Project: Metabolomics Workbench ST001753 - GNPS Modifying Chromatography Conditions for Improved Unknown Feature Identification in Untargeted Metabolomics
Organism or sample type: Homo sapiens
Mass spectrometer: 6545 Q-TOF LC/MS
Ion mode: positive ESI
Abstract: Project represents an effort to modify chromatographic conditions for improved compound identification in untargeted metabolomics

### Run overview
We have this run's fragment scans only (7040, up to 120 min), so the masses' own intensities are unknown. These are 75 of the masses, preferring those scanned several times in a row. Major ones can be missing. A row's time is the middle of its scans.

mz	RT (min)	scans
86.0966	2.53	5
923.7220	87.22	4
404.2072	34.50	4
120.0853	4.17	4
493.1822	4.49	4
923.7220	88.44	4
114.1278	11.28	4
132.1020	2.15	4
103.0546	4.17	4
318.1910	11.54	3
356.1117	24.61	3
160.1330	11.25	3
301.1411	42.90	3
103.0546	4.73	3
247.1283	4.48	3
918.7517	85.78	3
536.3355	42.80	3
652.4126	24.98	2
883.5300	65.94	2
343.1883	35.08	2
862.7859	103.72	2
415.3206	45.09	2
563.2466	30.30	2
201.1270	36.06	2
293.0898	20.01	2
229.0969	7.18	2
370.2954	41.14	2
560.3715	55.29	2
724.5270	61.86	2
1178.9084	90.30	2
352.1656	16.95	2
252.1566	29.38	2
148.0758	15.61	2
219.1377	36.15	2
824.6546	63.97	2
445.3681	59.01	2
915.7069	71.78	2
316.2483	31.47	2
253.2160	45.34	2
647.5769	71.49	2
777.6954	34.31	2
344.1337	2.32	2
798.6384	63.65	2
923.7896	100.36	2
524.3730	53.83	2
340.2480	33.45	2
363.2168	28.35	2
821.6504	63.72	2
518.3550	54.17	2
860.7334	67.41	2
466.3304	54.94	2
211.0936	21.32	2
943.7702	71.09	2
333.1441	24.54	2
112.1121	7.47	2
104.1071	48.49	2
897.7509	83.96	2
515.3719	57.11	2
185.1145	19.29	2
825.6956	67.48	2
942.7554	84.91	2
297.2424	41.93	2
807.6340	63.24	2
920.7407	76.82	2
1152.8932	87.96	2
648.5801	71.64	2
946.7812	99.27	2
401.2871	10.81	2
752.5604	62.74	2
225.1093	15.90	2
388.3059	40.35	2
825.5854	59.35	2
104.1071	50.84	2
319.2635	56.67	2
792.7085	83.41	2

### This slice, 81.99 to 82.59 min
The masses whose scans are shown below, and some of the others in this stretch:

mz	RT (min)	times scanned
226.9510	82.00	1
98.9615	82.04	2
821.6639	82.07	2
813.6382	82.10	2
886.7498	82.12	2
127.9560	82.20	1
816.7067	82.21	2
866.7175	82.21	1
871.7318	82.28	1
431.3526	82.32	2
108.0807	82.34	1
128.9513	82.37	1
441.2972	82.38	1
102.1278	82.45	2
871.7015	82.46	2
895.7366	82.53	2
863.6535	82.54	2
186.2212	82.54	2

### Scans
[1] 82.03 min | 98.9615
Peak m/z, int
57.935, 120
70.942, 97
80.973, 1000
Likely inorganic or metal-containing ion. (p = 0.65)

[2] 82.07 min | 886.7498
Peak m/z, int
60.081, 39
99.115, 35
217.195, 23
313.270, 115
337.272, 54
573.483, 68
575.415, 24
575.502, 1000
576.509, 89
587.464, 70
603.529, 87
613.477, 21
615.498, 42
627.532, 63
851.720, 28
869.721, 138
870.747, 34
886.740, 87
Ion formula probably C55H100NO7+.
Peak formulas, by exact mass:
- 337.272 C21H37O3+
- 575.502 C37H67O4+
- 587.464 C37H63O5+
- 615.498 C39H67O5+
- 627.532 C41H71O4+
- 869.721 C55H97O7+
- 886.740 C55H100NO7+ precursor

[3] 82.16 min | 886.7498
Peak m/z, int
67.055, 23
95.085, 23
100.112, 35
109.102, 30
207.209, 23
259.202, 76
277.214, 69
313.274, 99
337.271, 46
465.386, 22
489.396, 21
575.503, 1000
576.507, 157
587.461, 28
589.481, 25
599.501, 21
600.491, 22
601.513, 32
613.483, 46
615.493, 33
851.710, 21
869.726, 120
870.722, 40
Ion formula probably C55H100NO7+.
Peak formulas, by exact mass:
- 313.274 C19H37O3+
- 337.271 C21H37O3+
- 575.503 C37H67O4+
- 613.483 C39H65O5+

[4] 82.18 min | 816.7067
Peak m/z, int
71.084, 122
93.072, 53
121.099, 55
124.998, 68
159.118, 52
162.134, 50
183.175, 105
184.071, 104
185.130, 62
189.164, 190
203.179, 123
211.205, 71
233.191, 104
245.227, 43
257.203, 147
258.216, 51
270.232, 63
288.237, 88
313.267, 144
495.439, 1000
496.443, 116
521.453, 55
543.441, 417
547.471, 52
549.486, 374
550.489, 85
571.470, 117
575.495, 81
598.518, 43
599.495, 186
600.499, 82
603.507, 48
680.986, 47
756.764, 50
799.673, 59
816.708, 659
Lipid: TG 48:4 (C51H90O6, [M+NH4]+). Only the total of carbons and double bonds is known.
Peak formulas, by exact mass:
- 203.179 C15H23+
- 211.205 C14H27O+
- 233.191 C16H25O+
- 495.439 C31H59O4+
- 521.453 C33H61O4+
- 543.441 C35H59O4+
- 547.471 C35H63O4+
- 549.486 C35H65O4+
- 571.470 C37H63O4+
- 598.518 C39H68NO3+
- 816.708 C51H94NO6+ precursor

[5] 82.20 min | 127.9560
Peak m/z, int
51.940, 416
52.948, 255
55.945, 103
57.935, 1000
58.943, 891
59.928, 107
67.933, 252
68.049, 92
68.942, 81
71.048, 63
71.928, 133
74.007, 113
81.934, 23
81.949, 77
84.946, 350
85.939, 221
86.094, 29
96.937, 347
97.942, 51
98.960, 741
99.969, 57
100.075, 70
Likely inorganic or metal-containing ion. (p = 0.80)

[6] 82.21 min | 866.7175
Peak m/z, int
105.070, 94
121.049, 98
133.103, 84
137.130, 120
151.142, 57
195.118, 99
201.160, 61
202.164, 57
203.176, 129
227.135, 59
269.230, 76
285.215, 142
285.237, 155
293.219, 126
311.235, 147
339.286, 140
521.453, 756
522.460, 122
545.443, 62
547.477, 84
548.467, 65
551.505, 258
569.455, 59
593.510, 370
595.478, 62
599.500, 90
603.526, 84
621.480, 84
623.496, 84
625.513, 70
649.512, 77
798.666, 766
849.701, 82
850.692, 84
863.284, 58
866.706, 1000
By mass alone: 105.070 C8H9+.

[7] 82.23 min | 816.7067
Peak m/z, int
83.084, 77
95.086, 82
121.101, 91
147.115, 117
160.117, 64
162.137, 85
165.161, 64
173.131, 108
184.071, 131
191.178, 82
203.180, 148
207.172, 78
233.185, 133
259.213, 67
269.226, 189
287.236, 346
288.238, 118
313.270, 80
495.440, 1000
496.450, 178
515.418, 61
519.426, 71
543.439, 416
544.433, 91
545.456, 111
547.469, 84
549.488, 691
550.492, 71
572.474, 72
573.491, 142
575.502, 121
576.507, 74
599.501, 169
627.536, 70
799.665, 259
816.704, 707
Composition C51H94NO6+; not identified further. (p = 0.93). Class: Glycerolipids.
Peak formulas, by exact mass:
- 95.086 C7H11+
- 121.101 C9H13+
- 203.180 C15H23+
- 269.226 C20H29+
- 287.236 C20H31O+
- 495.440 C31H59O4+
- 496.450 C34H58NO+
- 543.439 C35H59O4+
- 544.433 C34H58NO4+
- 545.456 C35H61O4+
- 547.469 C35H63O4+
- 549.488 C35H65O4+
- 575.502 C37H67O4+
- 599.501 C39H67O4+
- 816.704 C51H94NO6+ precursor

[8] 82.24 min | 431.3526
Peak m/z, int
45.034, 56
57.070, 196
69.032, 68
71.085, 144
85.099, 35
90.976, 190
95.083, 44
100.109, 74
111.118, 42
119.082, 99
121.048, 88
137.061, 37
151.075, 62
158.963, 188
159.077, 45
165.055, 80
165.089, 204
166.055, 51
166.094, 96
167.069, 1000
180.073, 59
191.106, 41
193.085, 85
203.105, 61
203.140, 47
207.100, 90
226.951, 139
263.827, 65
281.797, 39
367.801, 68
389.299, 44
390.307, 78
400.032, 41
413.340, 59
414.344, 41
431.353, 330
Formula candidates: C28H47O3+ 0.86. Under C28H47O3+: assigned ions: 413.340 C28H45O2+, 207.100 C12H15O3+, 193.085 C11H13O3+, 191.106 C12H15O2+, 167.069 C9H11O3+, 165.055 C9H9O3+, 151.075 C9H11O2+, 71.085 C5H11+, 57.070 C4H9+, 45.034 C2H5O+.

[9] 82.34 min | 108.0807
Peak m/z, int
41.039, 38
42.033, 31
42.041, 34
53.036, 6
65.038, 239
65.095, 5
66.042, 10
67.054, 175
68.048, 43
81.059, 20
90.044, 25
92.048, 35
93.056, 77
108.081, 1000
Ion formula probably C7H10N+. This spectrum alone may not be enough to confirm it. (p = 0.84).
Peak formulas, by exact mass:
- 41.039 C3H5+
- 42.033 C2H4N+
- 65.038 C5H5+
- 67.054 C5H7+
- 68.048 C4H6N+
- 93.056 C6H7N+•
- 108.081 C7H10N+ precursor

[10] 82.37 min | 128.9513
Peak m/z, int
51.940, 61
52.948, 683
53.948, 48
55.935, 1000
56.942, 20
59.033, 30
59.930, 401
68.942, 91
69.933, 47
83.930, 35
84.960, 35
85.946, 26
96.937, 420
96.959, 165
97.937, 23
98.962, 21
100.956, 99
Likely inorganic or metal-containing ion. (p = 0.80)

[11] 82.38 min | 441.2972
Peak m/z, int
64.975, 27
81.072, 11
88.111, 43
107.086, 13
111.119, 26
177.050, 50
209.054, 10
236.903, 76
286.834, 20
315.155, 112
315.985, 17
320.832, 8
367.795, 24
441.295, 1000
Likely formula C26H42O4 ([M+Na]+, ion C26H42NaO4+).

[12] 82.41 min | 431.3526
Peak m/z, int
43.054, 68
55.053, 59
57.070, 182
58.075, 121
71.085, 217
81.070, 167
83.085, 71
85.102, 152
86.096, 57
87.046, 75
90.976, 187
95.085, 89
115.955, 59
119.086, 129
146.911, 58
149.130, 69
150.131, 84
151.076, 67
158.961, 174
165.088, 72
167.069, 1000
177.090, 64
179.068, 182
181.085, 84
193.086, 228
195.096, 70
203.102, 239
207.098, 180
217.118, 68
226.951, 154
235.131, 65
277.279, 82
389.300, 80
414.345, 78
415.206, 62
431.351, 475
Ion formula probably C28H47O3+.

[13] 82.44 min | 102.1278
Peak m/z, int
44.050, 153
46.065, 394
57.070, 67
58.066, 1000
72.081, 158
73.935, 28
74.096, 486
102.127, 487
[M+H]+ of C6H15N; a weak lead is Triethylamine, CCN(CC)CC or something close to it. (p = 0.50). Class: Organonitrogen compounds.
Ranked candidates for C6H15N [M+H]+:
- Triethylamine, CCN(CC)CC (0.48)
- not listed (0.52)
Peak formulas, by exact mass:
- 44.050 C2H6N+
- 46.065 C2H8N+
- 57.070 C4H9+
- 58.066 C3H8N+
- 72.081 C4H10N+
- 74.096 C4H12N+
- 102.127 C6H16N+ precursor

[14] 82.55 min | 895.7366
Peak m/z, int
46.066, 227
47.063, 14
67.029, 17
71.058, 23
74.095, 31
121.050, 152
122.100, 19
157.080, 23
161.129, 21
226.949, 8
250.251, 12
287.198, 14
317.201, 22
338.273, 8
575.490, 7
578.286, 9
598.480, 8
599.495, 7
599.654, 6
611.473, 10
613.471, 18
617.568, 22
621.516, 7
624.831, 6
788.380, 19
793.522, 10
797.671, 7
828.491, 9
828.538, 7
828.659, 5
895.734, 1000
By mass alone: 161.129 C7H17N2O2+, 67.029 C3H3N2+, 46.066 C2H8N+.

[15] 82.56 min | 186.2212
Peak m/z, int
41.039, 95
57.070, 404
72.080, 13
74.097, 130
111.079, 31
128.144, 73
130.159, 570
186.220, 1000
Composition C12H28N+; not identified further. (p = 1.00). Class: Organonitrogen compounds.
Peak formulas, by exact mass:
- 41.039 C3H5+
- 57.070 C4H9+
- 74.097 C4H12N+
- 128.144 C8H18N+
- 130.159 C8H20N+
- 186.220 C12H28N+ precursor

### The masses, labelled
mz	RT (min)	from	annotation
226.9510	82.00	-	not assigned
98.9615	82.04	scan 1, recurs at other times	probably an inorganic or metal-containing ion (perhaps background, or a peak's tail)
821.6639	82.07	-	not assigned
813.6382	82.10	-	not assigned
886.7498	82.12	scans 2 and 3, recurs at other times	tentatively C55H100NO7+ (perhaps background, or a peak's tail)
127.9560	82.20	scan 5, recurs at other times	probably an inorganic or metal-containing ion (perhaps background, or a peak's tail)
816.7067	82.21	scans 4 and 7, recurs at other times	TG 48:4, C51H90O6 [M+NH4]+ (perhaps background, or a peak's tail)
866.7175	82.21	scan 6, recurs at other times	not assigned (perhaps background, or a peak's tail)
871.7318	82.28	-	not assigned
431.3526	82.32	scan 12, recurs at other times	tentatively C28H47O3+ (perhaps background, or a peak's tail)
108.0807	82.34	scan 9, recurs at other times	tentatively C7H10N+ (perhaps background, or a peak's tail)
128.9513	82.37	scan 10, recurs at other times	probably an inorganic or metal-containing ion (perhaps background, or a peak's tail)
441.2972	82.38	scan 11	probably C26H42O4 [M+Na]+
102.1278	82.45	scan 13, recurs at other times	tentatively Triethylamine or an isomer, C6H15N [M+H]+, usually a lab contaminant (perhaps background, or a peak's tail)
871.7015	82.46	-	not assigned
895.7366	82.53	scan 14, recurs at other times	not assigned (perhaps background, or a peak's tail)
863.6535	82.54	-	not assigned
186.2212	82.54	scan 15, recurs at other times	C12H28N+ (perhaps background, or a peak's tail)